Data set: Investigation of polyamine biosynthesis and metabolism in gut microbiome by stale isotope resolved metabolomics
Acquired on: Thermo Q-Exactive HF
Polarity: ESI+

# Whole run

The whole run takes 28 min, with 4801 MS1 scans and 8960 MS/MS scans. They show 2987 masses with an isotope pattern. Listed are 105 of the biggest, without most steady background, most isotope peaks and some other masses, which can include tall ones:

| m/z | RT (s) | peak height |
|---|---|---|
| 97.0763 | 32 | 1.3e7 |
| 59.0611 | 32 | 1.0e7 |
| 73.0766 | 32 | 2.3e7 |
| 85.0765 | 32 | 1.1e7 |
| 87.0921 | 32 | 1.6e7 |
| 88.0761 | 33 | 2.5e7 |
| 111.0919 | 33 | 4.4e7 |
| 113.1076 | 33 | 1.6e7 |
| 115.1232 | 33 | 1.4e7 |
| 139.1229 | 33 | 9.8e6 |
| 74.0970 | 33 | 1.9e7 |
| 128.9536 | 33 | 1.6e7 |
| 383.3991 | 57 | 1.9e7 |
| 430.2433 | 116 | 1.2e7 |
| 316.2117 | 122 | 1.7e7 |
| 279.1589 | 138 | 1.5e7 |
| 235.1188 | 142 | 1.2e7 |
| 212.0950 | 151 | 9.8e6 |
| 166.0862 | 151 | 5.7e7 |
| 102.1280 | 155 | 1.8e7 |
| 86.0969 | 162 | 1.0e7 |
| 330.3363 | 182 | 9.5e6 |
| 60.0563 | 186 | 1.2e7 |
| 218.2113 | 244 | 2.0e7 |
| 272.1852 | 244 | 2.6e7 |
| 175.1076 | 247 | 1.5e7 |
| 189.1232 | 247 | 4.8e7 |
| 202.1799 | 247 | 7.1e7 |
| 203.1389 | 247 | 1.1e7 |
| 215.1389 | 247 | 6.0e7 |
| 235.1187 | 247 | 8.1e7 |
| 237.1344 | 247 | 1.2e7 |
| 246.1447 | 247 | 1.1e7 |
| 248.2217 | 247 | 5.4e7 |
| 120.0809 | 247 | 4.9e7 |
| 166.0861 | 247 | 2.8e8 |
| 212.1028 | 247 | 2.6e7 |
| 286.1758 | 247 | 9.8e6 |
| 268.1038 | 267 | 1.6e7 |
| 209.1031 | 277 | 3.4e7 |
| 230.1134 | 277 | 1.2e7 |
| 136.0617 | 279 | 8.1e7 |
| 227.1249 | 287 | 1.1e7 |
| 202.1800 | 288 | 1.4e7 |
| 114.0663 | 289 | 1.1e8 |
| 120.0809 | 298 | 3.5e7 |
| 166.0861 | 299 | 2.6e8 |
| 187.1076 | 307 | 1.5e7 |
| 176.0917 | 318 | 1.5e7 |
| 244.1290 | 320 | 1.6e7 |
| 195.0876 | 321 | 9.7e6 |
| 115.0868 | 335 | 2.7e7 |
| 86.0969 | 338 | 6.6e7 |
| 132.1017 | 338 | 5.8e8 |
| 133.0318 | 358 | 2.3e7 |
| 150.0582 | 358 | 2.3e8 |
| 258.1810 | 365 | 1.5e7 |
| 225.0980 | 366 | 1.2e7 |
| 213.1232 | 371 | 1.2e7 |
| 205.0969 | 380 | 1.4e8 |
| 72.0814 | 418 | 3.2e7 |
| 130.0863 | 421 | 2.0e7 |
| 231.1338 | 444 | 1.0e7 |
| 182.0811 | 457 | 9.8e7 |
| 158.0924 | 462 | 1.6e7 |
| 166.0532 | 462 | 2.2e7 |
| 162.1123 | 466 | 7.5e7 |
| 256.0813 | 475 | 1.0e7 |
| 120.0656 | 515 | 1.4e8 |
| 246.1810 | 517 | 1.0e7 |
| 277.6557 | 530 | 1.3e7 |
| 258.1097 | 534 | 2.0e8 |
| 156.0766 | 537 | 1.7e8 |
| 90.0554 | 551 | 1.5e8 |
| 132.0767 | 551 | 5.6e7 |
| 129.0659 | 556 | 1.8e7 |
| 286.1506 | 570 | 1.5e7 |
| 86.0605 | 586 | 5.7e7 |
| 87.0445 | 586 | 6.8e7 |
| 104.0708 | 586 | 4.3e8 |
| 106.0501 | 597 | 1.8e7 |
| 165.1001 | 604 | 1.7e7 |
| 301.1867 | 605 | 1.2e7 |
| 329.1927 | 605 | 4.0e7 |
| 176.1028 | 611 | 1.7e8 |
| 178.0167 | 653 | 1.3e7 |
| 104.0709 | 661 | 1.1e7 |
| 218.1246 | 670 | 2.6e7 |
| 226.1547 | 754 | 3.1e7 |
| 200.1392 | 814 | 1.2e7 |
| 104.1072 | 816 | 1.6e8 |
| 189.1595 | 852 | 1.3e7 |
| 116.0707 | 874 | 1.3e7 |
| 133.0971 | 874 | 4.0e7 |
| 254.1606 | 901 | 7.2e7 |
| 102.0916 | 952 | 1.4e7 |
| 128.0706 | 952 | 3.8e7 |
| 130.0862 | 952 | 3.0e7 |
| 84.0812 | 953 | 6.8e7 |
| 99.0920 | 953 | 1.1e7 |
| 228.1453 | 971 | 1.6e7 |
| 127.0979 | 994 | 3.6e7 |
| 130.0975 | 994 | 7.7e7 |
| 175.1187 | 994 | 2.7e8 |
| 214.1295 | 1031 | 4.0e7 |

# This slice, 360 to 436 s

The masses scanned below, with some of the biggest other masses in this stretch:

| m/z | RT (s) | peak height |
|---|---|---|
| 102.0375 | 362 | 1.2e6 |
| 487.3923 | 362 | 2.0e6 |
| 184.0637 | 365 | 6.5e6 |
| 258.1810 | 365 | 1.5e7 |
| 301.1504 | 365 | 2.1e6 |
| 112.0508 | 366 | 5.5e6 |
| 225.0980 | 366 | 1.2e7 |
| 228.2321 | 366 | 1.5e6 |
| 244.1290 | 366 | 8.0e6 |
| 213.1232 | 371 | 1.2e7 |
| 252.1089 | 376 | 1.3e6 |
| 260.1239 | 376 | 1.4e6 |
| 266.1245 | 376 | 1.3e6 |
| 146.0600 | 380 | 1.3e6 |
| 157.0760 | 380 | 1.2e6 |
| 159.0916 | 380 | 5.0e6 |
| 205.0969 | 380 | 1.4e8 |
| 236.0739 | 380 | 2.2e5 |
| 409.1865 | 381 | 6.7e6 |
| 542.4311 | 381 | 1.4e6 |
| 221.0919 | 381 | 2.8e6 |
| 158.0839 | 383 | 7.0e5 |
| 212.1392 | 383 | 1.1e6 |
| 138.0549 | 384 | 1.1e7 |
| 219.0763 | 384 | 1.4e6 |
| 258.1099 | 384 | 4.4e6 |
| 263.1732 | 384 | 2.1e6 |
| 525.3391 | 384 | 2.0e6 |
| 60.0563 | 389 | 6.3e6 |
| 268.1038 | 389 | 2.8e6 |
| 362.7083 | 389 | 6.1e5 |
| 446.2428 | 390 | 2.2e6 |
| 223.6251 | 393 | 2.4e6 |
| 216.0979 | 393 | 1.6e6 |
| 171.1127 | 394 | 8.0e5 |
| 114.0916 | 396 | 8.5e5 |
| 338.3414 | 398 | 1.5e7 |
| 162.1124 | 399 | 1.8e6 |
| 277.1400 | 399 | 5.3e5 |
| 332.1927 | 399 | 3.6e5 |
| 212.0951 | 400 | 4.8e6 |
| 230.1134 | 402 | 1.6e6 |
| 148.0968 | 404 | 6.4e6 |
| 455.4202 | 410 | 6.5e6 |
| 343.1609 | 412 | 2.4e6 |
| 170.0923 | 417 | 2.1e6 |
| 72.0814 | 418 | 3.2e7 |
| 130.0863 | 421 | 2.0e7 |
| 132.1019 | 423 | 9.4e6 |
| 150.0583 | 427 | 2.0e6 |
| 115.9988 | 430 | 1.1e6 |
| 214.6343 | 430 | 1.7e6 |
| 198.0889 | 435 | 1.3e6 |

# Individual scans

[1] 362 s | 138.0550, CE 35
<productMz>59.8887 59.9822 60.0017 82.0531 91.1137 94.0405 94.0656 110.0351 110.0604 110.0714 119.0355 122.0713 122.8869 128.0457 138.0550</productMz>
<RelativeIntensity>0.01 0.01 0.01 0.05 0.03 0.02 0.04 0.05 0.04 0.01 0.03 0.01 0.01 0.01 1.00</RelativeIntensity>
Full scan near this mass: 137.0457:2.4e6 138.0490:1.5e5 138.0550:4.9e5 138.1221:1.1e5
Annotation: Composition C7H8NO2+; not identified further.

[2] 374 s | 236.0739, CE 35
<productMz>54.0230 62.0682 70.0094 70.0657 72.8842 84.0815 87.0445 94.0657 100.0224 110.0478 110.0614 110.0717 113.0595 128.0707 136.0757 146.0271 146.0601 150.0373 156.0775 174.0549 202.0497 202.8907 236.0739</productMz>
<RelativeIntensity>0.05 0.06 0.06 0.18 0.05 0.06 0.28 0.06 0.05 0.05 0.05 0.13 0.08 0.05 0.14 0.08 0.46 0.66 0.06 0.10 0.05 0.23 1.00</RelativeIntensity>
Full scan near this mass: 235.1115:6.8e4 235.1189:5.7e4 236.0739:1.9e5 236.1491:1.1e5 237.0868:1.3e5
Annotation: Ion C12H14NO2S+, likely [M+H]+ of C12H13NO2S; structure open. Confidence 0.76.
Chance of each structure for C12H13NO2S [M+H]+: 0.11 carboxin, CC1=C(C(=O)Nc2ccccc2)SCCO1; 0.89 none of these
Annotated peaks: 70.0657 = C4H8N+; 84.0815 = C5H10N+; 87.0445 = C4H7O2+; 94.0657 = C6H8N+; 100.0224 = C4H6NS+; 113.0595 = C6H9O2+; 128.0707 = C6H10NO2+; 136.0757 = C8H10NO+ loss of C4H4OS; 146.0271 = C5H8NO2S+ loss of C7H6; 146.0601 = C9H8NO+ loss of C3H6OS; 150.0373 = C8H8NS+ loss of C4H6O2; 174.0549 = C10H8NO2+ loss of C2H6S; 236.0739 = C12H14NO2S+ precursor

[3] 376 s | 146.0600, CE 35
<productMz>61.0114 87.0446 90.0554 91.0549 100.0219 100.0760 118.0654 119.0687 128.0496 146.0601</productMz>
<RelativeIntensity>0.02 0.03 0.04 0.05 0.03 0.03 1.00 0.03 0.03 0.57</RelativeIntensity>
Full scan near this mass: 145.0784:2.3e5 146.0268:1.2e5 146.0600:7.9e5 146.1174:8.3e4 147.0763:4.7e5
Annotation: Composition C9H8NO+; not identified further. This scan alone may not settle the call. Confidence 0.98.
Annotated peaks: 91.0549 = C7H7+ loss of C2HNO; 118.0654 = C8H8N+ loss of CO; 146.0601 = C9H8NO+ precursor

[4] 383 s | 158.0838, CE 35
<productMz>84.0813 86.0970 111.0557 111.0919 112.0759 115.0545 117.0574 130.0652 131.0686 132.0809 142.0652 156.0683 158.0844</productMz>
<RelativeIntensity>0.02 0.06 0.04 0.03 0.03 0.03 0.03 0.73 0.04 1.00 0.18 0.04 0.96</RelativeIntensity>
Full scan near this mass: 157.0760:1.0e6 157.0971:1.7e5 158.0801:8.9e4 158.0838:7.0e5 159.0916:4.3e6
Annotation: By mass alone: 142.0652 C10H8N+, 130.0652 C9H8N+. Possible markers: 130.0652 (indole methylene). No confident formula. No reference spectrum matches.

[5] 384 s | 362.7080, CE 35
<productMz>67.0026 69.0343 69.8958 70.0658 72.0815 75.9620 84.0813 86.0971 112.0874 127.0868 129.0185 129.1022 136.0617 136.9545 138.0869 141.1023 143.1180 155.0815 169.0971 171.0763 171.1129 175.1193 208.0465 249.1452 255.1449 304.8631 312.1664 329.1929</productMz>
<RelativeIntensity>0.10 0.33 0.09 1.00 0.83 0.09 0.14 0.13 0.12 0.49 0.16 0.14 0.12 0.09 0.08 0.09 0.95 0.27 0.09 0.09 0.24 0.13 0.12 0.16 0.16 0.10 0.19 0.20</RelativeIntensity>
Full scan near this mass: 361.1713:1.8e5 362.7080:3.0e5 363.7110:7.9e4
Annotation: By mass alone: 155.0815 C7H11N2O2+, 143.1180 C7H15N2O+, 141.1023 C7H13N2O+, 136.0617 C5H6N5+, 129.1022 C6H13N2O+, 129.0185 C5H5O4+, 127.0868 C6H11N2O+, 112.0874 C5H10N3+, 86.0971 C5H12N+, 84.0813 C5H10N+, 72.0815 C4H10N+, 70.0658 C4H8N+. Possible markers: 70.0658 (proline immonium). No confident formula. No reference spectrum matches.

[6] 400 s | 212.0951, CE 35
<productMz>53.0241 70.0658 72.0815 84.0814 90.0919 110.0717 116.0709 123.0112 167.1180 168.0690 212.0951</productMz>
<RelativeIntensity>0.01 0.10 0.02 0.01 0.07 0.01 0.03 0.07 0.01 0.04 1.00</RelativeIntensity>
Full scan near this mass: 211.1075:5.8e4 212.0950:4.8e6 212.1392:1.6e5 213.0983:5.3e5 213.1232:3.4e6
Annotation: Ion formula probably C7H18NO4S+. Confidence 0.83.
Chance of each structure for C7H17NO4S [M+H]+: 0.46 C[N+](C)(CCO)CCCS(=O)(=O)[O-]; 0.54 none of these
Annotated peaks: 70.0658 = C4H8N+; 72.0815 = C4H10N+; 84.0814 = C5H10N+; 90.0919 = C4H12NO+; 116.0709 = C5H10NO2+; 123.0112 = C3H7O3S+ loss of C4H11NO; 168.0690 = C5H14NO3S+ loss of C2H4O; 212.0951 = C7H18NO4S+ precursor

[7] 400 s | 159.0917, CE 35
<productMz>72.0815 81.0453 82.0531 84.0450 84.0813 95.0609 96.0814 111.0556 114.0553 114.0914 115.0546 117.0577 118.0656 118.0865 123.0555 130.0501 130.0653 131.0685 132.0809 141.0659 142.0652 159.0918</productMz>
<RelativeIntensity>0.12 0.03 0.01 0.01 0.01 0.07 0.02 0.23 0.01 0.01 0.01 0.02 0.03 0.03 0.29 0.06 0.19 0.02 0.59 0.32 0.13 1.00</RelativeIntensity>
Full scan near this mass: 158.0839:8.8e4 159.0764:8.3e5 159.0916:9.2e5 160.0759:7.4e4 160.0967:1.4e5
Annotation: Ion formula probably C10H11N2+. The spectrum may be mixed.

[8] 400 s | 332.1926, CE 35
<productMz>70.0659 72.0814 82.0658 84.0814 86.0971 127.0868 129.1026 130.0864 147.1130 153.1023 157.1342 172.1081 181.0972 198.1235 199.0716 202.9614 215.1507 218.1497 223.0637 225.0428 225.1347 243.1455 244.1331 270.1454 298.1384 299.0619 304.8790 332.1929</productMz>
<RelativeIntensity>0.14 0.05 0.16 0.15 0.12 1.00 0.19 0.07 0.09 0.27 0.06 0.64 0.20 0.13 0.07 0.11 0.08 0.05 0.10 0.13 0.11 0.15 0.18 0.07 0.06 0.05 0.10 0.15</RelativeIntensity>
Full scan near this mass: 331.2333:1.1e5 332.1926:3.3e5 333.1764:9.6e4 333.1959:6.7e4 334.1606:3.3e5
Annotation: C13H25N5O5, [M+H]+: Aladapcin or an isomer (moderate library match). CC(NC(=O)C(C)NC(=O)C(N)CCCC(N)C(N)=O)C(=O)O.
Annotated peaks: 82.0658 = C5H8N+; 84.0814 = C5H10N+; 127.0868 = C6H11N2O+; 153.1023 = C8H13N2O+; 172.1081 = C7H14N3O2+; 181.0972 = C9H13N2O2+; 198.1235 = C9H16N3O2+; 215.1507 = C9H19N4O2+; 225.1347 = C10H17N4O2+; 243.1455 = C10H19N4O3+ loss of C3H7NO2; 270.1454 = C12H20N3O4+ loss of CH6N2O; 332.1929 = C13H26N5O5+ precursor

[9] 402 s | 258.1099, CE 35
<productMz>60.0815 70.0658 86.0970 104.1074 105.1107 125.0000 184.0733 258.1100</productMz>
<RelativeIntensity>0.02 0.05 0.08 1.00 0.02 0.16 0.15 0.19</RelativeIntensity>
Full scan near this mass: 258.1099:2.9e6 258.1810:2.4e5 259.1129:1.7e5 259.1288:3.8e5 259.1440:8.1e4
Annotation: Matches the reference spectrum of Glycero-3-phosphocholine. Formula C8H20NO6P, ion [M+H]+, structure C(OP(=O)([O-])OCC[N+](C)(C)C)C(O)CO.
Annotated peaks: 60.0815 = C3H10N+; 86.0970 = C5H12N+; 104.1074 = C5H14NO+; 125.0000 = C2H6O4P+; 184.0733 = C5H15NO4P+ loss of C3H6O2; 258.1100 = C8H21NO6P+ precursor

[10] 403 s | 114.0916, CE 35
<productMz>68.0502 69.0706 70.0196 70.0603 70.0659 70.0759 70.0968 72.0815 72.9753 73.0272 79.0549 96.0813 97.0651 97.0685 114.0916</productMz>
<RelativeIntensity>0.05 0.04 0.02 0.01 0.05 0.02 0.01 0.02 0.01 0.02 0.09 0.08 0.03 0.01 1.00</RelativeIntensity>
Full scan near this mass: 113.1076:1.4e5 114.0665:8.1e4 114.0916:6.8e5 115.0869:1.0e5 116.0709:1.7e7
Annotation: Ion C6H12NO+, likely [M+H]+ of C6H11NO; structure open. Confidence 0.80.
Chance of each structure for C6H13NO2 [M+H-H2O]+: 0.08 Aminocaproic acid, NCCCCCC(=O)O; 0.03 Leucine, CC(C)CC(N)C(=O)O; 0.89 none of these
Annotated peaks: 68.0502 = C4H6N+ loss of C2H6O; 69.0706 = C5H9+ loss of CH3NO; 70.0659 = C4H8N+ loss of C2H4O; 72.0815 = C4H10N+ loss of C2H2O; 79.0549 = C6H7+ loss of H2O + NH3; 96.0813 = C6H10N+ loss of H2O; 97.0651 = C6H9O+ loss of NH3; 114.0916 = C6H12NO+ precursor

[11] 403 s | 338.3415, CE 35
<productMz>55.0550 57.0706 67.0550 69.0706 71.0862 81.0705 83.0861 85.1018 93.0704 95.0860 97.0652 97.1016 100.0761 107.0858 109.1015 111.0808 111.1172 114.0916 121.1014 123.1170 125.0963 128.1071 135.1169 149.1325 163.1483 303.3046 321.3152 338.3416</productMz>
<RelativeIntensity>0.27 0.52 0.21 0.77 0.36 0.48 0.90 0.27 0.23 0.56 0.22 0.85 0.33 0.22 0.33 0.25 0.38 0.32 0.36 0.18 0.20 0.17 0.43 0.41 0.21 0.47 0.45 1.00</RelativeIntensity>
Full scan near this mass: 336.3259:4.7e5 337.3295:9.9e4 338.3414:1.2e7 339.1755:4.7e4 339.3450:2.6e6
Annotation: Composition C22H44NO+; not identified further. Confidence 1.00.
Annotated peaks: 55.0550 = C4H7+; 57.0706 = C4H9+; 67.0550 = C5H7+; 69.0706 = C5H9+; 71.0862 = C5H11+; 81.0705 = C6H9+; 83.0861 = C6H11+; 85.1018 = C6H13+; 93.0704 = C7H9+; 95.0860 = C7H11+; 97.0652 = C6H9O+; 97.1016 = C7H13+; 100.0761 = C5H10NO+; 107.0858 = C8H11+; 109.1015 = C8H13+; 111.0808 = C7H11O+; 111.1172 = C8H15+; 114.0916 = C6H12NO+; 121.1014 = C9H13+; 123.1170 = C9H15+; 125.0963 = C8H13O+; 128.1071 = C7H14NO+; 135.1169 = C10H15+; 149.1325 = C11H17+; 163.1483 = C12H19+; 303.3046 = C22H39+ loss of H2O + NH3; 321.3152 = C22H41O+ loss of NH3; 338.3416 = C22H44NO+ precursor

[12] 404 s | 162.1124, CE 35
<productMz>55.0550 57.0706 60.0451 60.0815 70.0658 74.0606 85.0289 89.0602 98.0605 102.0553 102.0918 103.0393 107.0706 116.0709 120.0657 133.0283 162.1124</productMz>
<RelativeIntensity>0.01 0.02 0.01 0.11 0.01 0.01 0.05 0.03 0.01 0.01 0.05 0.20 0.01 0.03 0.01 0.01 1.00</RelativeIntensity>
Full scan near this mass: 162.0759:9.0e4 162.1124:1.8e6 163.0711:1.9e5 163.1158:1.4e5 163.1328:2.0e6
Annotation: Composition C7H16NO3+; not identified further. Confidence 1.00.
Annotated peaks: 55.0550 = C4H7+; 57.0706 = C4H9+; 60.0451 = C2H6NO+; 60.0815 = C3H10N+; 70.0658 = C4H8N+ loss of C3H8O3; 74.0606 = C3H8NO+ loss of C4H8O2; 85.0289 = C4H5O2+; 89.0602 = C4H9O2+ loss of C3H7NO; 102.0553 = C4H8NO2+ loss of C3H8O; 102.0918 = C5H12NO+ loss of C2H4O2; 103.0393 = C4H7O3+ loss of C3H9N; 116.0709 = C5H10NO2+ loss of C2H6O; 162.1124 = C7H16NO3+ precursor

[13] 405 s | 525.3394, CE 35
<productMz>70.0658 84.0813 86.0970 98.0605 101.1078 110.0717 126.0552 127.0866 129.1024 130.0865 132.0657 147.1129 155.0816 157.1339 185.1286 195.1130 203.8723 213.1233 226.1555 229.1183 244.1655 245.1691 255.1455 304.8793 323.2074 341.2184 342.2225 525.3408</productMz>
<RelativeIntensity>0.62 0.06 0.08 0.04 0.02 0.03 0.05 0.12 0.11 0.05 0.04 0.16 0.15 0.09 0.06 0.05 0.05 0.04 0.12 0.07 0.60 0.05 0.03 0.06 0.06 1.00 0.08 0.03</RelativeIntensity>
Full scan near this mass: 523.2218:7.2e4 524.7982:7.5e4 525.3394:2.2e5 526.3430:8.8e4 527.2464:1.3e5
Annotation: Ion C25H45N6O6+, likely [M+H]+ of C25H44N6O6; structure open. Confidence 0.95.
Chance of each structure for C25H44N6O6 [M+H]+: 0.15 CCC(C)C(NC(=O)C(C)N)C(=O)N1CCCC1C(=O)N1CCCC1C(=O)NC(CCCCN)C(=O)O (in silico); 0.09 CC(C)CC(NC(=O)C(C)N)C(=O)N1CCCC1C(=O)N1CCCC1C(=O)NC(CCCCN)C(=O)O (in silico); 0.76 none of these
Annotated peaks: 70.0658 = C4H8N+; 84.0813 = C5H10N+; 86.0970 = C5H12N+; 126.0552 = C6H8NO2+; 127.0866 = C6H11N2O+; 129.1024 = C6H13N2O+; 130.0865 = C6H12NO2+; 147.1129 = C6H15N2O2+; 155.0816 = C7H11N2O2+; 157.1339 = C8H17N2O+; 185.1286 = C9H17N2O2+; 195.1130 = C10H15N2O2+; 213.1233 = C10H17N2O3+; 226.1555 = C11H20N3O2+; 229.1183 = C10H17N2O4+; 244.1655 = C11H22N3O3+; 341.2184 = C16H29N4O4+; 525.3408 = C25H45N6O6+ precursor

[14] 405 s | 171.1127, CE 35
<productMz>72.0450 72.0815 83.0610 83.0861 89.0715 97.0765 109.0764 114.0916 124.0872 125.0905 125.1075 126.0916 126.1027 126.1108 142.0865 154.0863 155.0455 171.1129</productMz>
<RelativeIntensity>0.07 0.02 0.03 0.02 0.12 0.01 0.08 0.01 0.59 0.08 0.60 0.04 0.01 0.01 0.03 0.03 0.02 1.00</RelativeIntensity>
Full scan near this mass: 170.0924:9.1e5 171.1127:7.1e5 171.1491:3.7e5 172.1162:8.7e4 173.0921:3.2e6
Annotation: Composition C8H15N2O2+; not identified further. This scan alone may not settle the call. Confidence 0.97.
Annotated peaks: 72.0450 = C3H6NO+ loss of C5H9NO; 83.0610 = C4H7N2+ loss of C4H8O2; 89.0715 = C3H9N2O+ loss of C5H6O; 109.0764 = C6H9N2+ loss of C2H6O2; 125.1075 = C7H13N2+ loss of CH2O2; 142.0865 = C7H12NO2+ loss of CH3N; 154.0863 = C8H12NO2+ loss of NH3; 171.1129 = C8H15N2O2+ precursor

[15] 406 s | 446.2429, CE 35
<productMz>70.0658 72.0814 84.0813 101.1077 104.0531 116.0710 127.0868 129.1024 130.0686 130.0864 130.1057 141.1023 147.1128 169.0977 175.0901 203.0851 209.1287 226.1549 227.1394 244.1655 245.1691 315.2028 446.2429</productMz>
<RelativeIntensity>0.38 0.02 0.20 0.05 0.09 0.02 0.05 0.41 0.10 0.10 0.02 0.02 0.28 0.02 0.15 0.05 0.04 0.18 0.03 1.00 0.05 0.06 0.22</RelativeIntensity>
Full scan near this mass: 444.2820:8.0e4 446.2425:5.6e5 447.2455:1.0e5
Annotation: Ion C19H36N5O5S+, likely [M+H]+ of C19H35N5O5S; structure open. Confidence 0.99.
Chance of each structure for C19H35N5O5S [M+H]+: 0.23 CSCCC(N)C(=O)NC(C)C(=O)N1CCCC1C(=O)NC(CCCCN)C(=O)O (in silico); 0.77 none of these
Annotated peaks: 70.0658 = C4H8N+; 84.0813 = C5H10N+; 101.1077 = C5H13N2+; 104.0531 = C4H10NS+; 127.0868 = C6H11N2O+; 129.1024 = C6H13N2O+; 130.0686 = C6H12NS+; 130.0864 = C6H12NO2+; 147.1128 = C6H15N2O2+; 175.0901 = C7H15N2OS+; 226.1549 = C11H20N3O2+; 244.1655 = C11H22N3O3+; 315.2028 = C14H27N4O4+; 446.2429 = C19H36N5O5S+ precursor

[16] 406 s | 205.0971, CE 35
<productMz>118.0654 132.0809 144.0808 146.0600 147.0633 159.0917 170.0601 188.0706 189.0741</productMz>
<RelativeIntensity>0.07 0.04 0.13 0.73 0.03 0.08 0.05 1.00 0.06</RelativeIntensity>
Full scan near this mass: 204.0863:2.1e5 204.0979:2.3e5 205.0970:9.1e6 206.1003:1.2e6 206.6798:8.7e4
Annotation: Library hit: Tryptophan; C11H12N2O2; [M+H]+; NC(Cc1c[nH]c2ccccc12)C(=O)O. Alternative with the same formula: O=C(O)CNCc1c[nH]c2ccccc12.
Annotated peaks: 118.0654 = C8H8N+ loss of C3H5NO2; 132.0809 = C9H10N+ loss of C2H3NO2; 144.0808 = C10H10N+ loss of CH3NO2; 146.0600 = C9H8NO+ loss of C2H5NO; 159.0917 = C10H11N2+ loss of CH2O2; 170.0601 = C11H8NO+ loss of H2O + NH3; 188.0706 = C11H10NO2+ loss of NH3

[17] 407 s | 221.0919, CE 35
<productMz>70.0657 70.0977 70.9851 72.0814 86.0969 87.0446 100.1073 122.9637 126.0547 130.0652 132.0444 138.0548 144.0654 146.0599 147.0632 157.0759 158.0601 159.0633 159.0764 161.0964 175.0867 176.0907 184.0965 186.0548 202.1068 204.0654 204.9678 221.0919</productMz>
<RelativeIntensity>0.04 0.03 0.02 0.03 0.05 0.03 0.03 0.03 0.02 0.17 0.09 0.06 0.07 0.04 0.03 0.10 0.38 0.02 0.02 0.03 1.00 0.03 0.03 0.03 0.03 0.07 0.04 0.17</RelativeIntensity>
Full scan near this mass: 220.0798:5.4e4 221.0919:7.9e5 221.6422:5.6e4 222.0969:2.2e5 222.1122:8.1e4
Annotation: [M+H]+ of C11H12N2O3; best candidate, uncertain: Oxindolylalanine, NC(CC1C(=O)Nc2ccccc21)C(=O)O. Confidence 0.61.
Chance of each structure for C11H12N2O3 [M+H]+: 0.61 Oxindolylalanine, NC(CC1C(=O)Nc2ccccc21)C(=O)O; 0.04 O=C(O)C1CC2c3ccccc3NOC2N1; 0.04 2-(3-amino-2-oxo-3,4-dihydro-1H-quinolin-4-yl)acetic acid, NC1C(=O)Nc2ccccc2C1CC(=O)O; 0.03 O=C(O)C1CC2(O)c3ccccc3NC2N1; 0.28 none of these
Annotated peaks: 130.0652 = C9H8N+ loss of C2H5NO3; 132.0444 = C8H6NO+ loss of C3H7NO2; 138.0548 = C7H8NO2+ loss of C4H5NO; 144.0654 = C6H10NO3+ loss of C5H3N; 146.0599 = C9H8NO+ loss of C2H5NO2; 157.0759 = C10H9N2+ loss of CH2O2 + H2O; 158.0601 = C10H8NO+ loss of CH5NO2; 175.0867 = C10H11N2O+ loss of CH2O2; 204.0654 = C11H10NO3+ loss of NH3; 221.0919 = C11H13N2O3+ precursor

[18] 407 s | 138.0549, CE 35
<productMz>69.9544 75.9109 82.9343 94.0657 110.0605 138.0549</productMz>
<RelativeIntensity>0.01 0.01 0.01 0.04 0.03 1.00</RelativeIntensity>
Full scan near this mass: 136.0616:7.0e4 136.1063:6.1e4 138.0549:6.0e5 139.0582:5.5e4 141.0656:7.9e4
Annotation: Composition C7H8NO2+; not identified further. Confidence 1.00.
Annotated peaks: 94.0657 = C6H8N+ loss of CO2; 110.0605 = C6H8NO+ loss of CO; 138.0549 = C7H8NO2+ precursor

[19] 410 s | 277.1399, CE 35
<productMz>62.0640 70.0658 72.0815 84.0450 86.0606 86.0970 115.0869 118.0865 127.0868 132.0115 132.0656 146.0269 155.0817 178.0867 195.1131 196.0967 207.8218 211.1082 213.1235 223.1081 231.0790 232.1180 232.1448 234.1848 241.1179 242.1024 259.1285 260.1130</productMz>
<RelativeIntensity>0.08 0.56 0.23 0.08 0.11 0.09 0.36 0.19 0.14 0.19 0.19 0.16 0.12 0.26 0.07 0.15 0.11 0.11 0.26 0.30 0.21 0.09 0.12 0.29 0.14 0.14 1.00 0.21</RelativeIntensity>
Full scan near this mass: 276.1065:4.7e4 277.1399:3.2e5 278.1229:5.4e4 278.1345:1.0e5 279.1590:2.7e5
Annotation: Neutral losses: NH3 to 260.1130, 3 H2O to 223.1081, CH2O2 + H2O to 213.1235, C6H10O5 to 115.0869. Formula candidates: C11H21N2O6+ 0.68. The first would be C11H20N2O6 as [M+H]+. Under C11H21N2O6+: peaks explained: 260.1130 C11H18NO6+, 259.1285 C11H19N2O5+, 242.1024 C11H16NO5+, 241.1179 C11H17N2O4+, 232.1180 C10H18NO5+, 223.1081 C11H15N2O3+, 213.1235 C10H17N2O3+, 211.1082 C10H15N2O3+, 196.0967 C10H14NO3+, 195.1131 C10H15N2O2+, 178.0867 C10H12NO2+, 155.0817 C7H11N2O2+, 132.0656 C5H10NO3+, 127.0868 C6H11N2O+, 118.0865 C5H12NO2+, 115.0869 C5H11N2O+, 86.0970 C5H12N+, 86.0606 C4H8NO+, 84.0450 C4H6NO+, 72.0815 C4H10N+, 70.0658 C4H8N+. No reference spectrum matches.

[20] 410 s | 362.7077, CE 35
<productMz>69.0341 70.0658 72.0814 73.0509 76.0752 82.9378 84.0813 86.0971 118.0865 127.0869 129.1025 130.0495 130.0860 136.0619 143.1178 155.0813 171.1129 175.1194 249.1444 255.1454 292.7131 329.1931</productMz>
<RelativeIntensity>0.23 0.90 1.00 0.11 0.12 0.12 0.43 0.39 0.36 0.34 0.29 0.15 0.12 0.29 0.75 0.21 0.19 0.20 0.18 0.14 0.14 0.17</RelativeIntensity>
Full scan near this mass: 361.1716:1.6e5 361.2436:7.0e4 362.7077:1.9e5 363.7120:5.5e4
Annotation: By mass alone: 143.1178 C7H15N2O+, 136.0619 C5H6N5+, 129.1025 C6H13N2O+, 127.0869 C6H11N2O+, 118.0865 C5H12NO2+, 86.0971 C5H12N+, 84.0813 C5H10N+, 72.0814 C4H10N+, 70.0658 C4H8N+, 69.0341 C4H5O+. Possible markers: 136.0619 (protonated adenine), 86.0971 (leucine or isoleucine immonium), 84.0813 (lysine or pipecolate immonium). No confident formula. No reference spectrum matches.

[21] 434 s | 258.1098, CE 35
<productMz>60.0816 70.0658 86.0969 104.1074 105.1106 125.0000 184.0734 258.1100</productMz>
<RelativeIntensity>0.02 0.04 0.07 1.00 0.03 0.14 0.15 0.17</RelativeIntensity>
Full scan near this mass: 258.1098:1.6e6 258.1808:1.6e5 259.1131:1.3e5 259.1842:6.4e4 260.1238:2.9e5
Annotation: [M]+ of Glycero-3-phosphocholine (C8H21NO6P); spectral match. C[N+](C)(C)CCOP(=O)(O)OCC(O)CO.
Annotated peaks: 60.0816 = C3H10N+; 86.0969 = C5H12N+; 104.1074 = C5H14NO+; 125.0000 = C2H6O4P+; 184.0734 = C5H15NO4P+ loss of C3H6O2; 258.1100 = C8H21NO6P+ precursor

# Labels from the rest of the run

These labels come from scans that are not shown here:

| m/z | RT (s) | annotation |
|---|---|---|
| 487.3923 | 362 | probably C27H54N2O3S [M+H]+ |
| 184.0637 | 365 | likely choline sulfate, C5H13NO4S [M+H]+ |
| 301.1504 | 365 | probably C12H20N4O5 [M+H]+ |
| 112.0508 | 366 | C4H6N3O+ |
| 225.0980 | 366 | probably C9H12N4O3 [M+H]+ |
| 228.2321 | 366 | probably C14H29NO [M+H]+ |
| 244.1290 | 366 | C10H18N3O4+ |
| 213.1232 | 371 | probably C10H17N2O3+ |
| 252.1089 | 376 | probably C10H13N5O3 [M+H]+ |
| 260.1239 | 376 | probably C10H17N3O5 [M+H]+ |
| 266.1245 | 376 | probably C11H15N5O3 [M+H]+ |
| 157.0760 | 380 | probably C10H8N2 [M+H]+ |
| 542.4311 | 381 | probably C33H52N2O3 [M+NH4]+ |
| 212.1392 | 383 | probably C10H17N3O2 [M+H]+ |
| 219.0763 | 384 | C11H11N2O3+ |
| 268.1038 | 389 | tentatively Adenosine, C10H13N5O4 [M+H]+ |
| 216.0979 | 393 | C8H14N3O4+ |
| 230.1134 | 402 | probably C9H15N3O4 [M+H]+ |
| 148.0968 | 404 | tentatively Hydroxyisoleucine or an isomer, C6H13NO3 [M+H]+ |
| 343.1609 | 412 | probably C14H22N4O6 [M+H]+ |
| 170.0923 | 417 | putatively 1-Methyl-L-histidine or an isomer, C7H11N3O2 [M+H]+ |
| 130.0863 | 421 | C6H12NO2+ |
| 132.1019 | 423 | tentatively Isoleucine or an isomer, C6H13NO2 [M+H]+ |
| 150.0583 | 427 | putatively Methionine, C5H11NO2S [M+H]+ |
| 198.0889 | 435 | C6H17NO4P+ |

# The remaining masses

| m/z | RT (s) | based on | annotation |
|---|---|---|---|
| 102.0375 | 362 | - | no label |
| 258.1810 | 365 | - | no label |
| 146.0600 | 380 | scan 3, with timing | C9H8NO+, probably an in-source fragment of the molecule that gives 205.0969 (putatively Tryptophan or an isomer) |
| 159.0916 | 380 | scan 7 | tentatively C10H11N2+ (the spectrum may be mixed) |
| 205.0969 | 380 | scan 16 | putatively Tryptophan or an isomer, C11H12N2O2 [M+H]+ |
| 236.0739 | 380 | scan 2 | probably C12H13NO2S [M+H]+ |
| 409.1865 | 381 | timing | probably [2M+H]+ of the molecule that gives 205.0969 (putatively Tryptophan or an isomer) |
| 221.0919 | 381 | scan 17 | tentatively Oxindolylalanine, C11H12N2O3 [M+H]+ |
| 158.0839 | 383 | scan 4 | no label |
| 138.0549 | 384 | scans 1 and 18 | probably C7H8NO2+ |
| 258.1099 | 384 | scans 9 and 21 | putatively Glycero-3-phosphocholine, C8H20NO6P [M+H]+ |
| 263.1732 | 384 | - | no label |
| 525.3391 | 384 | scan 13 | probably C25H44N6O6 [M+H]+ |
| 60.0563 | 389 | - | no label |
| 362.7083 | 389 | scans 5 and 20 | no label |
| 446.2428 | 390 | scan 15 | probably C19H35N5O5S [M+H]+ |
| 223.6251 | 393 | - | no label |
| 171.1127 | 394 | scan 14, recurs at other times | probably C8H15N2O2+ (perhaps background, or a peak's tail) |
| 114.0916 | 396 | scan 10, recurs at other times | probably C6H11NO [M+H]+ (perhaps background, or a peak's tail) |
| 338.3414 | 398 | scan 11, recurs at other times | C22H44NO+ (perhaps background, or a peak's tail) |
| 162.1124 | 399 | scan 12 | C7H16NO3+ |
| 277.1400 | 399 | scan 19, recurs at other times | no label (perhaps background, or a peak's tail) |
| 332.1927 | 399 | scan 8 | tentatively Aladapcin or an isomer, C13H25N5O5 [M+H]+ |
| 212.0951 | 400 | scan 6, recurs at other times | tentatively C7H18NO4S+ (perhaps background, or a peak's tail) |
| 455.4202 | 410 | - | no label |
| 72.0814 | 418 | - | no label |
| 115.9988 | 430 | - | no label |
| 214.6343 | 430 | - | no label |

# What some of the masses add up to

- At 380 s, 3 masses probably come from one molecule, putatively Tryptophan or an isomer (C11H12N2O2): 205.0969 [M+H]+, 409.1865 [2M+H]+ and 146.0600 fragment.